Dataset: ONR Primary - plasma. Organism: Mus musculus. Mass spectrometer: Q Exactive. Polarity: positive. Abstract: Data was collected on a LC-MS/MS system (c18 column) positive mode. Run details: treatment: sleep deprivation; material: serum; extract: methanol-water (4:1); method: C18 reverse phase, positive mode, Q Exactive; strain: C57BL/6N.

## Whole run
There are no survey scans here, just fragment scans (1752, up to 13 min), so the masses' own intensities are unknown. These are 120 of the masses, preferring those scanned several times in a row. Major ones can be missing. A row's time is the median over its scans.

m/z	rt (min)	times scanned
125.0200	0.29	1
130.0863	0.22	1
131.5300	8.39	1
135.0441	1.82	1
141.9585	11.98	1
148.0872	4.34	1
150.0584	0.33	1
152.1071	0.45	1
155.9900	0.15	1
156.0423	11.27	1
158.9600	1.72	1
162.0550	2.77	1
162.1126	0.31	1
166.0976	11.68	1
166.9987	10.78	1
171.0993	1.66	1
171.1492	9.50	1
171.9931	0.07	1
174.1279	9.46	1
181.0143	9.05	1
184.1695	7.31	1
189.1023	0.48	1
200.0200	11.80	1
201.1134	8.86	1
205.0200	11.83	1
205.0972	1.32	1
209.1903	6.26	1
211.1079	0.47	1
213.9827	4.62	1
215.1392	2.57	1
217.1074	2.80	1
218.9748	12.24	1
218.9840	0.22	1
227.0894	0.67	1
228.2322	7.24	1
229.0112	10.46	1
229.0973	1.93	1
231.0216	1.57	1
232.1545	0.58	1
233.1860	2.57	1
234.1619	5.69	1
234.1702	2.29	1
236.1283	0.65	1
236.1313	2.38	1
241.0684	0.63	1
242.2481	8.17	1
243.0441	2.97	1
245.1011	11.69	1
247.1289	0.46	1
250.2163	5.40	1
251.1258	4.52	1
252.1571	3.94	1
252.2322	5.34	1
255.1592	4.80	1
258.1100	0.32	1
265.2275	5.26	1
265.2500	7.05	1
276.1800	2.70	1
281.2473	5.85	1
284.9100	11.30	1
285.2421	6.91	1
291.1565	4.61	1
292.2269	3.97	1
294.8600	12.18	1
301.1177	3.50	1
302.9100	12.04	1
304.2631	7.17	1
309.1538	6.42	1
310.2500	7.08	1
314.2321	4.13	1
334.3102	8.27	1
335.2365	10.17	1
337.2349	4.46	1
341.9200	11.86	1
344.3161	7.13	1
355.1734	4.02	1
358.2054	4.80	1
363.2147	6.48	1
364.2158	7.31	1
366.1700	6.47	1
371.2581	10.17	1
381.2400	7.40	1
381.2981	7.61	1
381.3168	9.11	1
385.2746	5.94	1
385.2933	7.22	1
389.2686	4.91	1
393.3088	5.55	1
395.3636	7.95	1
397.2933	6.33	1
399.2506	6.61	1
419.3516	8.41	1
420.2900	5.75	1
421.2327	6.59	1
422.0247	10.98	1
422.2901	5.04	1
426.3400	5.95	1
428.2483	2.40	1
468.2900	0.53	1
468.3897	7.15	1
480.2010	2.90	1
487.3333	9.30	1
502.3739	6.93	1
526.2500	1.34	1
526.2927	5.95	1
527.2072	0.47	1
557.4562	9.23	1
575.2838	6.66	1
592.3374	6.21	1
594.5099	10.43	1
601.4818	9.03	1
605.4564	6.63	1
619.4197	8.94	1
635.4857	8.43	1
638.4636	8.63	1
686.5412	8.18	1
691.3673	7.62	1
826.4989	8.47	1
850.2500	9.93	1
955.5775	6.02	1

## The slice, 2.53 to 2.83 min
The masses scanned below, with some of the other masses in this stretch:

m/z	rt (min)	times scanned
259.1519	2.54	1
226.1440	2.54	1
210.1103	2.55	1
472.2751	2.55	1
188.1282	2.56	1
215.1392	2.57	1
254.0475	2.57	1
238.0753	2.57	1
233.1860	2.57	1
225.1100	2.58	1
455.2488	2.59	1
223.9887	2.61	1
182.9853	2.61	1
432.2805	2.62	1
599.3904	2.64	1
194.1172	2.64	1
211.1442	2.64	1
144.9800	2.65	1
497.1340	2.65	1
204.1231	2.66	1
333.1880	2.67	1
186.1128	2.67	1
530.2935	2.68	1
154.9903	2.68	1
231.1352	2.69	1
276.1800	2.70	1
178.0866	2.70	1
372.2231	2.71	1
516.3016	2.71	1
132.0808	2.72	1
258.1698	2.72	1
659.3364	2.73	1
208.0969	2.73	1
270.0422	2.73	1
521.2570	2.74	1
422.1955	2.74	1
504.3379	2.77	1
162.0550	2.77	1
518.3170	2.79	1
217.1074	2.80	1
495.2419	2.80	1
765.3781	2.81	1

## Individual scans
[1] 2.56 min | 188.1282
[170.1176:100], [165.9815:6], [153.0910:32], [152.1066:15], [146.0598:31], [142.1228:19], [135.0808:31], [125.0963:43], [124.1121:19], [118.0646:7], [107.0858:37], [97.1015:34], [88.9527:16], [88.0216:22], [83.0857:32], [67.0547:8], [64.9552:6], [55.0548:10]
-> Tentatively 9-amino-9-oxononanoic acid, NC(=O)CCCCCCCC(=O)O (C9H17NO3, [M+H]+).
Chance of each structure for C9H17NO3 [M+H]+:
  9-amino-9-oxononanoic acid, NC(=O)CCCCCCCC(=O)O, p=0.50
  8-amino-7-oxononanoic acid, CC(N)C(=O)CCCCCC(=O)O, p=0.07
  8-amino-2-methyl-8-oxooctanoic acid, CC(CCCCCC(N)=O)C(=O)O, p=0.05
  other, p=0.38
Peak formulas, by exact mass:
  m/z 170.1176 C9H16NO2+ (H2O lost)
  m/z 153.0910 C9H13O2+ (H2O + NH3 lost)
  m/z 152.1066 C9H14NO+ (2 H2O lost)
  m/z 142.1228 C8H16NO+ (CH2O2 lost)
  m/z 135.0808 C9H11O+ (2 H2O + NH3 lost)
  m/z 125.0963 C8H13O+ (CH5NO2 lost)
  m/z 124.1121 C8H14N+ (CH2O2 + H2O lost)
  m/z 118.0646 C8H8N+
  m/z 107.0858 C8H11+
  m/z 97.1015 C7H13+ (C2H5NO3 lost)
  m/z 83.0857 C6H11+
  m/z 67.0547 C5H7+
  m/z 55.0548 C4H7+

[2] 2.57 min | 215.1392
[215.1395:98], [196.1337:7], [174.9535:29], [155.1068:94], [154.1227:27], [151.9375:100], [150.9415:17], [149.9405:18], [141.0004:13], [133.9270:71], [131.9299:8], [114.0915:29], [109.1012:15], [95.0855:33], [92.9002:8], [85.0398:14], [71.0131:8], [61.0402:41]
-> Composition C10H19N2O3+; not identified further. A better scan would help confirm this.
Peak formulas, by exact mass:
  m/z 215.1395 C10H19N2O3+ precursor
  m/z 155.1068 C9H15O2+ (CH4N2O lost)
  m/z 154.1227 C9H16NO+ (CH3NO2 lost)
  m/z 114.0915 C6H12NO+
  m/z 109.1012 C8H13+
  m/z 95.0855 C7H11+
  m/z 85.0398 C3H5N2O+
  m/z 71.0131 C3H3O2+

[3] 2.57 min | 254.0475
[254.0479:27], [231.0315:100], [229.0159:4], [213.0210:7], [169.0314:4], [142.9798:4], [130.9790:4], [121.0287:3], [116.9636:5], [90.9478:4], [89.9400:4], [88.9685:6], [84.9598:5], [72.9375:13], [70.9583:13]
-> Reads as iron adduct ion (FeC10H16NO3+).

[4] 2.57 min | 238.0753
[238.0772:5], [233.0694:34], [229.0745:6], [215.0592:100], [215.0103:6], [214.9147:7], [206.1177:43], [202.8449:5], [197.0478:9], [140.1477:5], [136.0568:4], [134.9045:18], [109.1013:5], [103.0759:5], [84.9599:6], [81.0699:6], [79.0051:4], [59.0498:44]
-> Fragments with one fitting formula: 103.0759 C5H11O2+, 81.0699 C6H9+, 59.0498 C3H7O+. No confident formula. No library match.

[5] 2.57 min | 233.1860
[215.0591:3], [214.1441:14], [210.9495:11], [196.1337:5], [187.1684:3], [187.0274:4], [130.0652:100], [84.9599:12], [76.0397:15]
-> Fragments with one fitting formula: 76.0397 C2H6NO2+. No confident formula. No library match.

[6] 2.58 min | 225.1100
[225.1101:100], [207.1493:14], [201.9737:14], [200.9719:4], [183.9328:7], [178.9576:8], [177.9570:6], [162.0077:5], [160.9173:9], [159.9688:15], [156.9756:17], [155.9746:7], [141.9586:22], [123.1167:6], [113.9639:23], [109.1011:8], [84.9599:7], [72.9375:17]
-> Ion formula probably C10H18NaO4+. This spectrum alone may not be enough to confirm it.

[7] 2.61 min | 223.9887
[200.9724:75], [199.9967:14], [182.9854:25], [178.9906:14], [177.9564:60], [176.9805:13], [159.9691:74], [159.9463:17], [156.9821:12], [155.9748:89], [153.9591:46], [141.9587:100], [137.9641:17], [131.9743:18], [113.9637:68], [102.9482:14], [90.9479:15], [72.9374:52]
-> Reads as inorganic or metal-containing ion.

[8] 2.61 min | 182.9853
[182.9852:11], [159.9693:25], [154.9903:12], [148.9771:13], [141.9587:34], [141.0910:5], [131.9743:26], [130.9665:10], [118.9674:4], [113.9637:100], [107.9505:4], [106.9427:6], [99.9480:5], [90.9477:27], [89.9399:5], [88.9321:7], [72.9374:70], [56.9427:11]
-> Reads as inorganic or metal-containing ion.

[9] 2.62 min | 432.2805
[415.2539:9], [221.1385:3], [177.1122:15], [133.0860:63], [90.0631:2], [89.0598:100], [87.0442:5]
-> Likely Nonaethylene glycol, OCCOCCOCCOCCOCCOCCOCCOCCOCCO (C18H38O10, [M+NH4]+). Class: Organooxygen compounds.
Chance of each structure for C18H38O10 [M+NH4]+:
  Nonaethylene glycol, OCCOCCOCCOCCOCCOCCOCCOCCOCCO, p=0.88
  other, p=0.12
Peak formulas, by exact mass:
  m/z 415.2539 C18H39O10+ (NH3 lost)
  m/z 177.1122 C8H17O4+ from *CCOCCOCCOCCO
  m/z 133.0860 C6H13O3+ from *CCOCCOCCO
  m/z 89.0598 C4H9O2+ from *CCOCCO
  m/z 87.0442 C4H7O2+

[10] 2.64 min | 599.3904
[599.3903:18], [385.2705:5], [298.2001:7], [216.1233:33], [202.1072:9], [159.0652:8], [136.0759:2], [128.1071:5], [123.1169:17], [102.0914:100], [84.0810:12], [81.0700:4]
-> Fragments with one fitting formula: 159.0652 C7H11O4+, 128.1071 C7H14NO+, 123.1169 C9H15+, 102.0914 C5H12NO+, 84.0810 C5H10N+. Ranked ion formulas (unconfirmed): C31H55N2O9+, score 0.38. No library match.

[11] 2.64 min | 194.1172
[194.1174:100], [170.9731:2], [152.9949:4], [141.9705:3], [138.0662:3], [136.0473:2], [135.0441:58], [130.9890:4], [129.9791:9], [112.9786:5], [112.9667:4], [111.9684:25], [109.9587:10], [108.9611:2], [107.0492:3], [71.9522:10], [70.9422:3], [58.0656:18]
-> C11H16NO2+; most likely C11H16NO2 as [M]+. No structure assigned.
Chance of each structure for C11H16NO2 [M]+:
  (4-carboxyphenyl)methyl-trimethylazanium, C[N+](C)(C)Cc1ccc(C(=O)O)cc1, p=0.48
  (3-carboxyphenyl)methyl-trimethylazanium, C[N+](C)(C)Cc1cccc(C(=O)O)c1, p=0.03
  other, p=0.49
Peak formulas, by exact mass:
  m/z 194.1174 C11H16NO2+ precursor
  m/z 135.0441 C8H7O2+ (C3H9N lost)
  m/z 107.0492 C7H7O+ (C4H9NO lost)
  m/z 58.0656 C3H8N+

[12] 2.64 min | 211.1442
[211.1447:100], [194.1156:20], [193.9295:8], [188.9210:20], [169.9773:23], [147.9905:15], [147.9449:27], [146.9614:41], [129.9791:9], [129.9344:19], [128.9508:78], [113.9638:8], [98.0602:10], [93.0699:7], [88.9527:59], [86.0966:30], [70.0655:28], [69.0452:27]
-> C11H19N2O2+; most likely C11H18N2O2 as [M+H]+. No structure assigned. Some main peaks are unassigned, so the spectrum may be mixed.

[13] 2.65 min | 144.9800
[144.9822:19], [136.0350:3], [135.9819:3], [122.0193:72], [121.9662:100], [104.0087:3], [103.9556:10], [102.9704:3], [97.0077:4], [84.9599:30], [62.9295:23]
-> Reads as inorganic or metal-containing ion.

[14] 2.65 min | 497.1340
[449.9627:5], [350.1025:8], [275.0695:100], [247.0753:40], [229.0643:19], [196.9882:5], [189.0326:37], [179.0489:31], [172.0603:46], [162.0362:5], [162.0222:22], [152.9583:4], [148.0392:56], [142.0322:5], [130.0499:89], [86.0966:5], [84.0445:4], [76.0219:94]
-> C20H25N4O9S+; most likely C20H24N4O9S as [M+H]+. No structure assigned. Class: Carboxylic acids and derivatives.
Peak formulas, by exact mass:
  m/z 350.1025 C12H20N3O7S+
  m/z 172.0603 C7H10NO4+
  m/z 162.0222 C5H8NO3S+
  m/z 148.0392 C8H6NO2+
  m/z 142.0322 C6H8NOS+
  m/z 130.0499 C5H8NO3+
  m/z 86.0966 C5H12N+
  m/z 76.0219 C2H6NS+

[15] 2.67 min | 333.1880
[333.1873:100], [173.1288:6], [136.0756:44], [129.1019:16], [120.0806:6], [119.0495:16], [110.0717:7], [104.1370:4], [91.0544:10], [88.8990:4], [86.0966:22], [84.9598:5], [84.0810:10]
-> Fragments with one fitting formula: 136.0756 C8H10NO+, 129.1019 C6H13N2O+, 120.0806 C8H10N+, 110.0717 C5H8N3+, 91.0544 C7H7+, 86.0966 C5H12N+, 84.0810 C5H10N+. Ranked ion formulas (unconfirmed): C12H25N6O5+, score 0.32. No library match.

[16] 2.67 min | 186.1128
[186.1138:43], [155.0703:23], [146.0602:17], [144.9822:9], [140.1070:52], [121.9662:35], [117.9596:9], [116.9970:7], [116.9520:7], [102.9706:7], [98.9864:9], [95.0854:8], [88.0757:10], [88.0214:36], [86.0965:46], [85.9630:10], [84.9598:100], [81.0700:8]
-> Ion formula probably C9H16NO3+.

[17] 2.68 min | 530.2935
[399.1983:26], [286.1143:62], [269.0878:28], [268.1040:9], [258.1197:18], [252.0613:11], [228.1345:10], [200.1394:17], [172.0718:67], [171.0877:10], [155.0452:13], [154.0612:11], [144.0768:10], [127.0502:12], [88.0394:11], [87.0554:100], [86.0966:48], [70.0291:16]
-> C22H40N7O8+; most likely C22H39N7O8 as [M+H]+. No structure assigned.
Peak formulas, by exact mass:
  m/z 399.1983 C16H27N6O6+
  m/z 286.1143 C10H16N5O5+
  m/z 269.0878 C10H13N4O5+
  m/z 268.1040 C10H14N5O4+
  m/z 258.1197 C9H16N5O4+
  m/z 252.0613 C10H10N3O5+
  m/z 228.1345 C10H18N3O3+
  m/z 200.1394 C9H18N3O2+
  m/z 172.0718 C6H10N3O3+
  m/z 171.0877 C6H11N4O2+
  m/z 155.0452 C6H7N2O3+
  m/z 154.0612 C6H8N3O2+
  m/z 144.0768 C5H10N3O2+
  m/z 127.0502 C5H7N2O2+
  m/z 88.0394 C3H6NO2+
  m/z 87.0554 C3H7N2O+
  m/z 86.0966 C5H12N+
  m/z 70.0291 C3H4NO+

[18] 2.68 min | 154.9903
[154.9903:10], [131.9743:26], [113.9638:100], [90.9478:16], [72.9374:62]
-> Reads as inorganic or metal-containing ion.

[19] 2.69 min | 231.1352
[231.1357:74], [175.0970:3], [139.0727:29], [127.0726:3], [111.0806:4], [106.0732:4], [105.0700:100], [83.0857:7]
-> Tentatively 2-N-[(2-methylphenyl)methyl]-1,3,5-triazine-2,4,6-triamine, Cc1ccccc1CNc1nc(N)nc(N)n1 (C11H14N6, [M+H]+).
Chance of each structure for C11H14N6 [M+H]+:
  2-N-[(2-methylphenyl)methyl]-1,3,5-triazine-2,4,6-triamine, Cc1ccccc1CNc1nc(N)nc(N)n1, p=0.51
  2-N-[(4-methylphenyl)methyl]-1,3,5-triazine-2,4,6-triamine, Cc1ccc(CNc2nc(N)nc(N)n2)cc1, p=0.04
  other, p=0.45
Peak formulas, by exact mass:
  m/z 231.1357 C11H15N6+ precursor
  m/z 83.0857 C6H11+

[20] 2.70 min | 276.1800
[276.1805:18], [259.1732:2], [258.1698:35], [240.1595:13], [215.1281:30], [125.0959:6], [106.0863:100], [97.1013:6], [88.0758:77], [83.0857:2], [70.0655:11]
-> C13H26NO5+; most likely C13H25NO5 as [M+H]+. No structure assigned.
Chance of each structure for C13H25NO5 [M+H]+:
  O=C(O)CCCCCCCC(=O)OCCNCCO (in silico), p=0.19
  O=C(O)CCCCCCCC(=O)N(CCO)CCO (in silico), p=0.05
  other, p=0.76
Peak formulas, by exact mass:
  m/z 276.1805 C13H26NO5+ precursor
  m/z 258.1698 C13H24NO4+ (H2O lost)
  m/z 240.1595 C13H22NO3+ (2 H2O lost)
  m/z 215.1281 C11H19O4+ (C2H7NO lost)
  m/z 125.0959 C8H13O+
  m/z 106.0863 C4H12NO2+
  m/z 97.1013 C7H13+
  m/z 88.0758 C4H10NO+
  m/z 70.0655 C4H8N+

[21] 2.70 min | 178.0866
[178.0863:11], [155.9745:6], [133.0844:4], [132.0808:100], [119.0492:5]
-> C10H12NO2+; most likely C10H11NO2 as [M+H]+. No structure assigned.
Chance of each structure for C10H11NO2 [M+H]+:
  1,2,3,4-Tetrahydroisoquinoline-3-carboxylic acid, O=C(O)C1Cc2ccccc2CN1, p=0.12
  O=C(O)C1NCCc2ccccc21, p=0.03
  other, p=0.85
Peak formulas, by exact mass:
  m/z 178.0863 C10H12NO2+ precursor
  m/z 132.0808 C9H10N+ (CH2O2 lost)
  m/z 119.0492 C8H7O+ (C2H5NO lost)

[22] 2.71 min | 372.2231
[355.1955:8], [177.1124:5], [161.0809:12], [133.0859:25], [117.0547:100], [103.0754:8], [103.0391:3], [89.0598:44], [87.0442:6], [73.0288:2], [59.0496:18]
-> Likely COC(=O)COCCOCCOCCOCCOCCOCCO (C15H30O9, [M+NH4]+).
Chance of each structure for C15H30O9 [M+NH4]+:
  COC(=O)COCCOCCOCCOCCOCCOCCO, p=0.73
  O=C(O)CCOCCOCCOCCOCCOCCOCCO, p=0.05
  other, p=0.22
Peak formulas, by exact mass:
  m/z 355.1955 C15H31O9+ (NH3 lost)
  m/z 177.1124 C8H17O4+ from *CCOCCOCCOCCO
  m/z 161.0809 C7H13O4+
  m/z 133.0859 C6H13O3+ from *CCOCCOCCO
  m/z 117.0547 C5H9O3+
  m/z 103.0754 C5H11O2+
  m/z 89.0598 C4H9O2+ from *CCOCCO
  m/z 87.0442 C4H7O2+
  m/z 59.0496 C3H7O+

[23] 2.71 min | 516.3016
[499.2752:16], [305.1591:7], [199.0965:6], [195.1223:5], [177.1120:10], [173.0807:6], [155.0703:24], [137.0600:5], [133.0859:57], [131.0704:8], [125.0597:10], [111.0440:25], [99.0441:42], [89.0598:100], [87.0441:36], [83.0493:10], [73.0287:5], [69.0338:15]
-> Ion formula probably C22H46NO12+.
Chance of each structure for C22H42O12 [M+NH4]+:
  OCCOCCOCCOCCOC1COC2C(OCCOCCOCCOCCO)COC12, p=0.28
  O=C(CCCCC(=O)OCCOCCOCCOCCO)OCCOCCOCCOCCO, p=0.06
  OCCOCCOCCOCCOCCOC1COC2C(OCCOCCOCCO)COC12 (in silico), p=0.03
  other, p=0.63
Peak formulas, by exact mass:
  m/z 499.2752 C22H43O12+ (NH3 lost)
  m/z 199.0965 C10H15O4+
  m/z 195.1223 C8H19O5+
  m/z 177.1120 C8H17O4+
  m/z 173.0807 C8H13O4+
  m/z 155.0703 C8H11O3+
  m/z 137.0600 C8H9O2+
  m/z 133.0859 C6H13O3+
  m/z 131.0704 C6H11O3+
  m/z 125.0597 C7H9O2+
  m/z 111.0440 C6H7O2+
  m/z 99.0441 C5H7O2+
  m/z 89.0598 C4H9O2+
  m/z 87.0441 C4H7O2+
  m/z 83.0493 C5H7O+
  m/z 73.0287 C3H5O2+
  m/z 69.0338 C4H5O+

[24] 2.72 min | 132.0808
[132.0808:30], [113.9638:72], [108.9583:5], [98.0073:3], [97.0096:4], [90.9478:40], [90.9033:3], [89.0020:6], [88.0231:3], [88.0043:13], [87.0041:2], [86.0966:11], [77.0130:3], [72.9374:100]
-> Ion formula probably C9H10N+. Some main peaks are unassigned, so the spectrum may be mixed.

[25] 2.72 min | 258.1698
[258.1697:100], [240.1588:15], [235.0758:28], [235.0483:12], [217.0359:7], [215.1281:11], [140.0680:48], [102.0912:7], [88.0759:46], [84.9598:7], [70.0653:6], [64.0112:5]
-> Comes out with scan 20, and together they fit one molecule, C13H25NO5, as [M+H]+ there and [M+H-H2O]+ here. The ion is then C13H24NO4+.

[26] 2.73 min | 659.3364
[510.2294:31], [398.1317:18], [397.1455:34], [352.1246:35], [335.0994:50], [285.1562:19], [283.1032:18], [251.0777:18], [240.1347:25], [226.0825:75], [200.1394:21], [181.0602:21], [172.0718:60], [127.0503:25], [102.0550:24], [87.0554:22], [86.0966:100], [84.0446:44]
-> C27H47N8O11+; most likely C27H46N8O11 as [M+H]+. No structure assigned. Class: Carboxylic acids and derivatives.
Peak formulas, by exact mass:
  m/z 510.2294 C21H32N7O8+
  m/z 398.1317 C15H20N5O8+
  m/z 251.0777 C10H11N4O4+
  m/z 240.1347 C11H18N3O3+
  m/z 226.0825 C9H12N3O4+
  m/z 200.1394 C9H18N3O2+
  m/z 181.0602 C8H9N2O3+
  m/z 172.0718 C6H10N3O3+
  m/z 127.0503 C5H7N2O2+
  m/z 102.0550 C4H8NO2+
  m/z 87.0554 C3H7N2O+
  m/z 86.0966 C5H12N+
  m/z 84.0446 C4H6NO+

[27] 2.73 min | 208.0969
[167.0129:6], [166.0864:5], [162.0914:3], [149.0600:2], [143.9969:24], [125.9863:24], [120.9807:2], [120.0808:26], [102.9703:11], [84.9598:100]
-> Composition C11H14NO3+; not identified further. A better scan would help confirm this. Some main peaks are unassigned, so the spectrum may be mixed.

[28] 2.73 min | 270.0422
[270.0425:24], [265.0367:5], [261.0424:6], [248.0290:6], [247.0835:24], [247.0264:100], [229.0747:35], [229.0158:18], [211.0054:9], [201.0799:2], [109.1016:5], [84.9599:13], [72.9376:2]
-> Reads as metal adduct ion.

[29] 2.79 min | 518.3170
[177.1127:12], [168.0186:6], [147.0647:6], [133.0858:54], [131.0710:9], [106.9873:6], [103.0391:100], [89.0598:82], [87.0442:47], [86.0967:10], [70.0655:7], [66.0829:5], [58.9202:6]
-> C22H48NO12+; most likely C22H44O12 as [M+NH4]+. No structure assigned.
Chance of each structure for C22H44O12 [M+NH4]+:
  CCOC(=O)COCCOCCOCCOCCOCCOCCOCCOCCOCCO (in silico), p=0.20
  COC(=O)CCOCCOCCOCCOCCOCCOCCOCCOCCOCCO, p=0.03
  other, p=0.77
Peak formulas, by exact mass:
  m/z 177.1127 C8H17O4+
  m/z 147.0647 C6H11O4+
  m/z 133.0858 C6H13O3+
  m/z 131.0710 C6H11O3+
  m/z 103.0391 C4H7O3+
  m/z 89.0598 C4H9O2+
  m/z 87.0442 C4H7O2+

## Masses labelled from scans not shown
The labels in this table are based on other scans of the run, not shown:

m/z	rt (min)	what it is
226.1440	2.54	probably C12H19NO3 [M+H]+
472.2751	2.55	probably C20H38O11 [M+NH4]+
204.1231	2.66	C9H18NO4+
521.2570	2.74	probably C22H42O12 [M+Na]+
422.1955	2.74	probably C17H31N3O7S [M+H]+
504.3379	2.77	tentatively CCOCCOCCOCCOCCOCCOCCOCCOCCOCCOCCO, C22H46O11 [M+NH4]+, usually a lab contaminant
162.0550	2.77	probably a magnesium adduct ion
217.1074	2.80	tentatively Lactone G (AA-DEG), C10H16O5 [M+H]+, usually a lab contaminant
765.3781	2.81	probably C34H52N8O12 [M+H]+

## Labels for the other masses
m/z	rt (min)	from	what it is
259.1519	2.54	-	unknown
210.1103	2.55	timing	probably [M+Na]+ of the molecule that gives 188.1282 (tentatively 9-amino-9-oxononanoic acid)
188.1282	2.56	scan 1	tentatively 9-amino-9-oxononanoic acid, C9H17NO3 [M+H]+
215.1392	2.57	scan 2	probably C10H19N2O3+
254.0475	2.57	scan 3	probably an iron adduct ion
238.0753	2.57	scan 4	unknown
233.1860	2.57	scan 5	unknown
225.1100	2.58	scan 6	tentatively C10H18NaO4+
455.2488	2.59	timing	probably [M+H]+ of the molecule that gives 472.2751 (C20H38O11)
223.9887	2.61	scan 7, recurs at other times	probably an inorganic or metal-containing ion (perhaps background, or a peak's tail)
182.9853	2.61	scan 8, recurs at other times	probably an inorganic or metal-containing ion (perhaps background, or a peak's tail)
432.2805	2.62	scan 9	likely Nonaethylene glycol, C18H38O10 [M+NH4]+, usually a lab contaminant
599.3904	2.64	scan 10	unknown
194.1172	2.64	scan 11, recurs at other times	probably C11H16NO2 [M]+ (perhaps background, or a peak's tail)
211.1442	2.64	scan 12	probably C11H18N2O2 [M+H]+ (the spectrum may be mixed)
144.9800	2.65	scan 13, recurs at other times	probably an inorganic or metal-containing ion (perhaps background, or a peak's tail)
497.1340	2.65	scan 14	probably C20H24N4O9S [M+H]+
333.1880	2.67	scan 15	unknown
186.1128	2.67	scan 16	tentatively C9H16NO3+
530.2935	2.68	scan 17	probably C22H39N7O8 [M+H]+
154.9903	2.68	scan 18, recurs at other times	probably an inorganic or metal-containing ion (perhaps background, or a peak's tail)
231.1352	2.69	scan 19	tentatively 2-N-[(2-methylphenyl)methyl]-1,3,5-triazine-2,4,6-triamine, C11H14N6 [M+H]+
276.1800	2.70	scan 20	probably C13H25NO5 [M+H]+
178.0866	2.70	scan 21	probably C10H11NO2 [M+H]+
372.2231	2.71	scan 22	likely COC(=O)COCCOCCOCCOCCOCCOCCO, C15H30O9 [M+NH4]+, usually a lab contaminant
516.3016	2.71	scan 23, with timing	probably [M+NH4]+ of the molecule that gives 521.2570 (C22H42O12)
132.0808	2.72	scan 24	tentatively C9H10N+ (the spectrum may be mixed)
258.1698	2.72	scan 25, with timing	probably [M+H-H2O]+ of the molecule that gives 276.1800 (C13H25NO5)
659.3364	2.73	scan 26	probably C27H46N8O11 [M+H]+
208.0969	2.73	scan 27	probably C11H14NO3+ (the spectrum may be mixed)
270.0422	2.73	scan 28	probably a metal adduct ion
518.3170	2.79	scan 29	probably C22H44O12 [M+NH4]+
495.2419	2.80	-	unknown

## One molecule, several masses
- At 2.55 min, 2 masses probably come from one molecule, C20H38O11: 472.2751 [M+NH4]+ and 455.2488 [M+H]+.
- At 2.56 min, 2 masses probably come from one molecule, tentatively 9-amino-9-oxononanoic acid (C9H17NO3): 188.1282 [M+H]+ and 210.1103 [M+Na]+.
- At 2.70 min, 2 masses probably come from one molecule, C13H25NO5: 276.1800 [M+H]+ and 258.1698 [M+H-H2O]+.
- At 2.74 min, 2 masses probably come from one molecule, C22H42O12: 521.2570 [M+Na]+ and 516.3016 [M+NH4]+.